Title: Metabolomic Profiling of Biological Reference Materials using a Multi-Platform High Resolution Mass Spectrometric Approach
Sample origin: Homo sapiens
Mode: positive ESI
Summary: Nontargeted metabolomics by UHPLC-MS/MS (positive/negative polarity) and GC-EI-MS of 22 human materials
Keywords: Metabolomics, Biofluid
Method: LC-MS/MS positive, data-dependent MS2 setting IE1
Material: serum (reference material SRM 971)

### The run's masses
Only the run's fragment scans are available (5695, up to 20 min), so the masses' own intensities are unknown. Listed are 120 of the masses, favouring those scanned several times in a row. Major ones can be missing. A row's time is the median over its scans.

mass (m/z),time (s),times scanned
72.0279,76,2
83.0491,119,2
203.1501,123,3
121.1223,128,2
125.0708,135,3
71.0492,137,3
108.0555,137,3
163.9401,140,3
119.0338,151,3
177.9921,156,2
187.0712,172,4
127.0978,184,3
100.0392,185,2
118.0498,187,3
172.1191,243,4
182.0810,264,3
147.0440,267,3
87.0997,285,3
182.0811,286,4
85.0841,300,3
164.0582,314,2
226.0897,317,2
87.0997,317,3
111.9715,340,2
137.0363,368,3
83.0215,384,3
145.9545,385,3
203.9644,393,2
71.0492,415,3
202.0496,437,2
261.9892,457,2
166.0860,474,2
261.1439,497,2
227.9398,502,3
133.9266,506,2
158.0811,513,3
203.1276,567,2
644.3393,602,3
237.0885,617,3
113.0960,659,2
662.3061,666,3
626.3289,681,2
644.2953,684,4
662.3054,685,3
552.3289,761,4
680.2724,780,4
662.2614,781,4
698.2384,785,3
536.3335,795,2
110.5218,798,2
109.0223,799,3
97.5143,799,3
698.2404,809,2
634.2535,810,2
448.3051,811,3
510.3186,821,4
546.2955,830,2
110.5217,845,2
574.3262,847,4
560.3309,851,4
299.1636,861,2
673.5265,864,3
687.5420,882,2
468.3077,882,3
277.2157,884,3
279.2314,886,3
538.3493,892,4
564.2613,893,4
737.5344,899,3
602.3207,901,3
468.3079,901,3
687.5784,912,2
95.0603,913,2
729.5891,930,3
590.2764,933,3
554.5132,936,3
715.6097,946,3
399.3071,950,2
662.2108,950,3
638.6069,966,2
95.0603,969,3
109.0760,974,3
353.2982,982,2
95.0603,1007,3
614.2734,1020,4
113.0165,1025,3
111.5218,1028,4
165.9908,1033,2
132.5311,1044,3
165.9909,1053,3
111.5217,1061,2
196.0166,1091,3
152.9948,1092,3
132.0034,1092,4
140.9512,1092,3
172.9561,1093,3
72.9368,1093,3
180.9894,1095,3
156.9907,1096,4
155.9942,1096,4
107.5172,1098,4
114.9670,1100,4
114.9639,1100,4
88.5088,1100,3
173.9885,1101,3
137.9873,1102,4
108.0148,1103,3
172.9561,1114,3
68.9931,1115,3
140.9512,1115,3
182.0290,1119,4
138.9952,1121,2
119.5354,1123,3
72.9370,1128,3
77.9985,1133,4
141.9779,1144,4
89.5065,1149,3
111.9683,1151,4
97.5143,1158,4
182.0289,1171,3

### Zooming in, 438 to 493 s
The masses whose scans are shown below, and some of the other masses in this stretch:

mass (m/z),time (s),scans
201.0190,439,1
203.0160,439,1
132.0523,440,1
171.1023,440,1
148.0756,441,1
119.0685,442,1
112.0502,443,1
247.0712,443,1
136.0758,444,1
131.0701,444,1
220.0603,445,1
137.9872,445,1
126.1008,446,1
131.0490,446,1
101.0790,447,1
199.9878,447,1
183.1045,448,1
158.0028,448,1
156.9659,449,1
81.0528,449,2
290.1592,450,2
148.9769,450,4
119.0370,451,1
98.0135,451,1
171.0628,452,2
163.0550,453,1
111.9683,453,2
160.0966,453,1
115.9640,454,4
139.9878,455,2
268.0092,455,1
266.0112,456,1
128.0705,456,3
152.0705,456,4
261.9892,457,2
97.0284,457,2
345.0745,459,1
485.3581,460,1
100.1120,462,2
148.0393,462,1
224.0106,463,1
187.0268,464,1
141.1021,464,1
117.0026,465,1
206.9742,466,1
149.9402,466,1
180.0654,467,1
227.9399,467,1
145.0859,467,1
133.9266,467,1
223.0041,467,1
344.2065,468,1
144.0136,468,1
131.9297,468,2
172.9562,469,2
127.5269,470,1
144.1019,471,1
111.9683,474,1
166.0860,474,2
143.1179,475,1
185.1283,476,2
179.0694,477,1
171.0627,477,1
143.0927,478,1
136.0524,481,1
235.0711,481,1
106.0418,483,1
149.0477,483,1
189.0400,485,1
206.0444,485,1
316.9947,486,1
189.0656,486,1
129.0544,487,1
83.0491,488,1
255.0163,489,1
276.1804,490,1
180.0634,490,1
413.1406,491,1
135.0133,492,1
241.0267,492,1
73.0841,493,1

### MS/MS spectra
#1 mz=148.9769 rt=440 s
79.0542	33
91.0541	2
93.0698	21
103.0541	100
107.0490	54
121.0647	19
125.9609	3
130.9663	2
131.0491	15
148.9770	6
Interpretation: Likely iron adduct ion: FeC2H7NO3+. A better scan would help confirm this. Estimated probability 0.95.

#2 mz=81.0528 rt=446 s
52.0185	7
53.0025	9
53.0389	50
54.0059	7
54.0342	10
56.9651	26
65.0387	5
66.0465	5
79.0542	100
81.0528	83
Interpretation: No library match. Formula: undetermined.

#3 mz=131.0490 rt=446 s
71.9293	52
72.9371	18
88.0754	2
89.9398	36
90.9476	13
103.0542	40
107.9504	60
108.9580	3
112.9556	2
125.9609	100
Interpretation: [M+H-H2O]+ of C9H8O2; best candidate, uncertain: Cinnamic acid, O=C(O)C=Cc1ccccc1. Much of the strong signal is not assigned to this ion.

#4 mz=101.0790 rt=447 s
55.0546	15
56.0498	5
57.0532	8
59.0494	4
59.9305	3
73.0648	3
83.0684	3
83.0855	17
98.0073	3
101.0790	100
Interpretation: Ion formula C5H10NO+; adduct and structure open. What was isolated is the M+1 isotope of that ion.

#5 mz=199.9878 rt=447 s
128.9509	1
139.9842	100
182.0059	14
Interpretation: Reads as inorganic or metal-containing ion. Estimated probability 0.80.

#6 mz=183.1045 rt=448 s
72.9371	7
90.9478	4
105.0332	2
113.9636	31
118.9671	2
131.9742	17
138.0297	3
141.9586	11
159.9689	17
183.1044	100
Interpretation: Reads as inorganic or metal-containing ion. Estimated probability 0.80.

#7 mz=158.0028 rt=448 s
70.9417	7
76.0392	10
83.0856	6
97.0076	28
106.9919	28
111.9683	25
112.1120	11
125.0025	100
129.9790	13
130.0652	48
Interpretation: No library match. Formula: undetermined.

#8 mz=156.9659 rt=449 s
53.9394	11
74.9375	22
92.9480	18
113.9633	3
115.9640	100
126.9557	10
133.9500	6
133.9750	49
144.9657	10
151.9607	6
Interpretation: Reads as inorganic or metal-containing ion. Estimated probability 0.80.

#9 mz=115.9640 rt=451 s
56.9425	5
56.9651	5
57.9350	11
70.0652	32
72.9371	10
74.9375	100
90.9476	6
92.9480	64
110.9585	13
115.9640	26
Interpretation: Likely nickel adduct ion: NiC2H4NO+. Estimated probability 0.82.

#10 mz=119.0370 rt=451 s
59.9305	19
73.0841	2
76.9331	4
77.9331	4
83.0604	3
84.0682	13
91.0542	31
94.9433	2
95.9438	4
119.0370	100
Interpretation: Best ion formula, uncertain: C4H8ClN2+.

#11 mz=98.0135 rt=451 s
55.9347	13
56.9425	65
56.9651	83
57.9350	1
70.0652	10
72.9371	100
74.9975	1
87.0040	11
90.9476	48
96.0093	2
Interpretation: Reads as inorganic or metal-containing ion. Estimated probability 0.80.

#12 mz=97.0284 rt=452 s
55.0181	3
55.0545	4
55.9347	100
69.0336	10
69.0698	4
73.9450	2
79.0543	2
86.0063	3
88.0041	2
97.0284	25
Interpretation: Best ion formula, uncertain: C5H5O2+. Much of the strong signal is not assigned to this ion.

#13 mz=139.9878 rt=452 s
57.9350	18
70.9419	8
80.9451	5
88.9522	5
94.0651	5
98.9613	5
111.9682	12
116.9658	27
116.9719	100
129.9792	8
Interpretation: Reads as inorganic or metal-containing ion. Estimated probability 0.80.

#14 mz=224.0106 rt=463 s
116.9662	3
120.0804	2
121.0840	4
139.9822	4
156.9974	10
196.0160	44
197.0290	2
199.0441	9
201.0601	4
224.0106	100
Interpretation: [M+H]+ of C10H6ClNO3; best candidate, uncertain: 7-Chlorokynurenic acid, O=C(O)c1cc(=O)c2ccc(Cl)cc2[nH]1. Estimated probability 0.51.
Possible structures for C10H6ClNO3 [M+H]+ (probability):
- 51% 7-Chlorokynurenic acid, O=C(O)c1cc(=O)c2ccc(Cl)cc2[nH]1
- 5% 8-chloro-4-oxo-1H-quinoline-2-carboxylic acid, O=C(O)c1cc(=O)c2cccc(Cl)c2[nH]1
- 44% other
Annotated peaks:
- 196.0160: C9H7ClNO2+ (CO lost)
- 224.0106: C10H7ClNO3+ precursor

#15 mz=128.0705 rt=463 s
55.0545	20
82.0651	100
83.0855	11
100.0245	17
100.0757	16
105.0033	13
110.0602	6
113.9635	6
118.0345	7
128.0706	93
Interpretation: Ion formula C6H10NO2+; adduct and structure open. A better scan would help confirm this. Estimated probability 0.97.
Annotated peaks:
- 55.0545: C4H7+ (C2H3NO2 lost)
- 82.0651: C5H8N+ (CH2O2 lost)
- 100.0757: C5H10NO+ (CO lost)
- 110.0602: C6H8NO+ (H2O lost)
- 128.0706: C6H10NO2+ precursor

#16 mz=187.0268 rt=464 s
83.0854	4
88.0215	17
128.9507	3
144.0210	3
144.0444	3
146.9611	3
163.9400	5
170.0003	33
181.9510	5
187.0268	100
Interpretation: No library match. Formula: undetermined. Mass differences fit NH3 to 170.0003.

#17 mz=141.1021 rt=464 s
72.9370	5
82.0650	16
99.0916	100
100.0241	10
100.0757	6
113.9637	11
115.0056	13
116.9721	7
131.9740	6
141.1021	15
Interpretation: [M+H]+ of C7H12N2O; best candidate, uncertain: N-(4-cyanobutyl)acetamide, CC(=O)NCCCCC#N. Estimated probability 0.67.
Possible structures for C7H12N2O [M+H]+ (probability):
- 67% N-(4-cyanobutyl)acetamide, CC(=O)NCCCCC#N
- 33% other
Annotated peaks:
- 82.0650: C5H8N+ (C2H5NO lost)
- 99.0916: C5H11N2+ (C2H2O lost)
- 100.0757: C5H10NO+ (C2H3N lost)
- 141.1021: C7H13N2O+ precursor

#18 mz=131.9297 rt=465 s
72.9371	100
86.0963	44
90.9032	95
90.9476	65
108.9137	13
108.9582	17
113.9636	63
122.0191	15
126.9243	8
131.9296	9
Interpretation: Reads as inorganic or metal-containing ion. Estimated probability 0.80.

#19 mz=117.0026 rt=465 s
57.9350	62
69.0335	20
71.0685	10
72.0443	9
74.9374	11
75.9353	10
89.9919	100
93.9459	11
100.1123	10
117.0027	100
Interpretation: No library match. Formula: undetermined. Mass differences fit HCN to 89.9919.

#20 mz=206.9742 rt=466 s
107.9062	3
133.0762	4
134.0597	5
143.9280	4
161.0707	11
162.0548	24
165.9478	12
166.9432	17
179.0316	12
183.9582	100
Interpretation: Reads as inorganic or metal-containing ion. Estimated probability 0.80.

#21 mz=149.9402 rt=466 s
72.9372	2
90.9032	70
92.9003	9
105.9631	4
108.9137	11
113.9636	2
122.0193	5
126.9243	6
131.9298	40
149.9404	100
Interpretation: Reads as inorganic or metal-containing ion. Estimated probability 0.80.

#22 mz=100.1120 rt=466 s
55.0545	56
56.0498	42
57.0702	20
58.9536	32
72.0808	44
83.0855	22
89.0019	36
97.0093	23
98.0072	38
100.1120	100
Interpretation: Ion C6H14N+, likely [M+H]+ of C6H13N; structure open.

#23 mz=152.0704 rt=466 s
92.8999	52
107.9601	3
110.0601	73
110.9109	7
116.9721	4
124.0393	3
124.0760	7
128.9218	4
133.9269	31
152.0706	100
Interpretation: Ion C8H10NO2+, likely [M+H]+ of C8H9NO2; structure open.

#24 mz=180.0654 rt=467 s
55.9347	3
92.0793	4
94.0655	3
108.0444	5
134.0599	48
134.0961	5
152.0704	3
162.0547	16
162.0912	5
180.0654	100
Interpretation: [M+H]+ of C9H9NO3, probably O=C(O)CCC(=O)c1cccnc1. Estimated probability 0.75.
Possible structures for C9H9NO3 [M+H]+ (probability):
- 75% O=C(O)CCC(=O)c1cccnc1
- 25% other
Annotated peaks:
- 94.0655: C6H8N+ (C3H2O3 lost)
- 108.0444: C6H6NO+ (C3H4O2 lost)
- 134.0599: C8H8NO+ (CH2O2 lost)
- 152.0704: C8H10NO2+ (CO lost)
- 162.0547: C9H8NO2+ (H2O lost)
- 180.0654: C9H10NO3+ precursor

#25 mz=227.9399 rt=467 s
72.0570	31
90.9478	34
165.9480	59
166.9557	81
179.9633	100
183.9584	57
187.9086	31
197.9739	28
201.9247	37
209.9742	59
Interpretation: Reads as inorganic or metal-containing ion. Estimated probability 0.80.

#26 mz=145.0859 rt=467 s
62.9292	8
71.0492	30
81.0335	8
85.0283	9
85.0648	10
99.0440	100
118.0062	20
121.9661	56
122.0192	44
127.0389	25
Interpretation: Ion C7H13O3+, likely [M+H]+ of C7H12O3; structure open.

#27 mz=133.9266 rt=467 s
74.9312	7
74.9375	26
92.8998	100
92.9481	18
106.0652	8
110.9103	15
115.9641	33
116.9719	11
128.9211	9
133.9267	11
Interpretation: Reads as inorganic or metal-containing ion. Estimated probability 0.80.

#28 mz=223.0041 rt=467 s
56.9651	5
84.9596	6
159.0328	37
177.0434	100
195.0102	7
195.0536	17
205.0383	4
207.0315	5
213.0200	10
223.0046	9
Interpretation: Reads as metal adduct ion. Estimated probability 0.66.

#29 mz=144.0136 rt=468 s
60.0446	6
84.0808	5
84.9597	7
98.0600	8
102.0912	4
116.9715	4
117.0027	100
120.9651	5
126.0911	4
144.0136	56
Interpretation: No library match. Formula: undetermined. Mass differences fit HCN to 117.0027.

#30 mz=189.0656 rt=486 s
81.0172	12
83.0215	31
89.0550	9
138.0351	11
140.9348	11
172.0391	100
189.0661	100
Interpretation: Ion C10H9N2O2+, likely [M+H]+ of C10H8N2O2; structure open. Estimated probability 0.96.
Annotated peaks:
- 172.0391: C10H6NO2+ (NH3 lost)
- 189.0661: C10H9N2O2+ precursor

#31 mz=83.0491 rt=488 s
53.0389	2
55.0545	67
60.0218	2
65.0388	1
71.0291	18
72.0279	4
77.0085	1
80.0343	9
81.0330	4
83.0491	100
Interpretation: Ion formula C5H7O+; adduct and structure open. Estimated probability 0.99.
Annotated peaks:
- 55.0545: C4H7+ (CO lost)
- 83.0491: C5H7O+ precursor

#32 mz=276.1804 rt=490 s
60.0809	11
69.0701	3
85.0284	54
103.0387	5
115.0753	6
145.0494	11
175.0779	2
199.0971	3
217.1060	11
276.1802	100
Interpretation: Fragments are those of a acylcarnitine. Mass fits CAR 6:0;O, C13H25NO5, as [M+H]+.
Annotated peaks:
- 60.0809: C3H10N+
- 69.0701: C5H9+
- 85.0284: C4H5O2+
- 103.0387: C4H7O3+
- 115.0753: C6H11O2+
- 145.0494: C6H9O4+
- 199.0971: C10H15O4+
- 276.1802: C13H26NO5+ precursor

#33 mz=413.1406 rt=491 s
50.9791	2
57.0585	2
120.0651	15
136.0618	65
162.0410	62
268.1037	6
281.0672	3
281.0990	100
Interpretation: Level 3: C15H20N6O8 | [M+H]+ | N6-Threonylcarbamoyladenosine or isomer | CC(O)C(NC(=O)Nc1ncnc2c1ncn2C1OC(CO)C(O)C1O)C(=O)O.
Annotated peaks:
- 120.0651: C4H10NO3+
- 136.0618: C5H6N5+
- 162.0410: C6H4N5O+
- 268.1037: C10H14N5O4+
- 281.0990: C10H13N6O4+

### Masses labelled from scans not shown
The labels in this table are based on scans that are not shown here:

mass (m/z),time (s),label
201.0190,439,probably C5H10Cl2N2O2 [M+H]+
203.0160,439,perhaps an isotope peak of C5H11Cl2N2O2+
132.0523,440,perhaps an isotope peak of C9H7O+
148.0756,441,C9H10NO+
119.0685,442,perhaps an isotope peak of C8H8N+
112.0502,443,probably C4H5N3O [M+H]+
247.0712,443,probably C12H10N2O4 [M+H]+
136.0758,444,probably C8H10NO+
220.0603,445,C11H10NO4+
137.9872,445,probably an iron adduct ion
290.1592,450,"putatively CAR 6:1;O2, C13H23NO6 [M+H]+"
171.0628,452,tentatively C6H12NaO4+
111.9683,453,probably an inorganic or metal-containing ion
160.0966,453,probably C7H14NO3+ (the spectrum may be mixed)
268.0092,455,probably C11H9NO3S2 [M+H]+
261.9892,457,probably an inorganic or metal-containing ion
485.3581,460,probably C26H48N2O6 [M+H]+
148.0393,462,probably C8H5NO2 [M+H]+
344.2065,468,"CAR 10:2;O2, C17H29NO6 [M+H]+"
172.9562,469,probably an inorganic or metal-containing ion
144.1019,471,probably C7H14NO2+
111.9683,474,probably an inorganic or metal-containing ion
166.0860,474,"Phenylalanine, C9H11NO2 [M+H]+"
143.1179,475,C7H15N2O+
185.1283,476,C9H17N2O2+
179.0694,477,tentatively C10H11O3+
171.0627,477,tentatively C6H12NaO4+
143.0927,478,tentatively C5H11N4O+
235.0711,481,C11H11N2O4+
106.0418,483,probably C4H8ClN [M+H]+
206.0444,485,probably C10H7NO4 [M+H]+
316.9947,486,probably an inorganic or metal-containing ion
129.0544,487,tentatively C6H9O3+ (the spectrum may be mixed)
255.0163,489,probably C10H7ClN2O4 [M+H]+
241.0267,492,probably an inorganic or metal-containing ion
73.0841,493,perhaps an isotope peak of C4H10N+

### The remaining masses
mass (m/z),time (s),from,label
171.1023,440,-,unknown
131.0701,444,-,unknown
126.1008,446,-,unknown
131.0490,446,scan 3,"tentatively Cinnamic acid, C9H8O2 [M+H-H2O]+ (the spectrum may be mixed)"
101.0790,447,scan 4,perhaps an isotope peak of C5H10NO+
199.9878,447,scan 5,probably an inorganic or metal-containing ion
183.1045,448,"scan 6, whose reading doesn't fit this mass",unknown
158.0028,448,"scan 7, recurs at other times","unknown (perhaps background, or a peak's tail)"
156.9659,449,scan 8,probably an inorganic or metal-containing ion
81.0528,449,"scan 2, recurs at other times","unknown (perhaps background, or a peak's tail)"
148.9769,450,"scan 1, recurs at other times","probably an iron adduct ion (perhaps background, or a peak's tail)"
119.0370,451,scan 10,tentatively C4H8ClN2+
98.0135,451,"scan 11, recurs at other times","probably an inorganic or metal-containing ion (perhaps background, or a peak's tail)"
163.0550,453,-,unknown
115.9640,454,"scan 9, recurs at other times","probably a nickel adduct ion (perhaps background, or a peak's tail)"
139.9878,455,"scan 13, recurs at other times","probably an inorganic or metal-containing ion (perhaps background, or a peak's tail)"
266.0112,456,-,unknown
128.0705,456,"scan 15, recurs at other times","probably C6H10NO2+ (perhaps background, or a peak's tail)"
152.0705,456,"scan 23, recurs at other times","probably C8H9NO2 [M+H]+ (perhaps background, or a peak's tail)"
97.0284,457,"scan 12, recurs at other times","tentatively C5H5O2+ (the spectrum may be mixed) (perhaps background, or a peak's tail)"
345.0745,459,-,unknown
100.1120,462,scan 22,probably C6H13N [M+H]+
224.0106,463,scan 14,"tentatively 7-Chlorokynurenic acid, C10H6ClNO3 [M+H]+"
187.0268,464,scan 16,unknown
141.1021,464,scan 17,"tentatively N-(4-cyanobutyl)acetamide, C7H12N2O [M+H]+"
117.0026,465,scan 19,unknown
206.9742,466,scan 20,probably an inorganic or metal-containing ion
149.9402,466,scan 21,probably an inorganic or metal-containing ion
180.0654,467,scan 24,"likely O=C(O)CCC(=O)c1cccnc1, C9H9NO3 [M+H]+"
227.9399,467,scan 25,probably an inorganic or metal-containing ion
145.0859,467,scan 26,probably C7H12O3 [M+H]+
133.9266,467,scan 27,probably an inorganic or metal-containing ion
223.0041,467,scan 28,probably a metal adduct ion
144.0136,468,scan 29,unknown
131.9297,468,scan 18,probably an inorganic or metal-containing ion
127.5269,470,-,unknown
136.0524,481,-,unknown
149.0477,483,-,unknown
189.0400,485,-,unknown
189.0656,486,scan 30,probably C10H8N2O2 [M+H]+
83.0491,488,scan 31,C5H7O+
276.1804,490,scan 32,"CAR 6:0;O, C13H25NO5 [M+H]+"
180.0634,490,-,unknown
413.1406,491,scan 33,"tentatively N6-Threonylcarbamoyladenosine or an isomer, C15H20N6O8 [M+H]+"
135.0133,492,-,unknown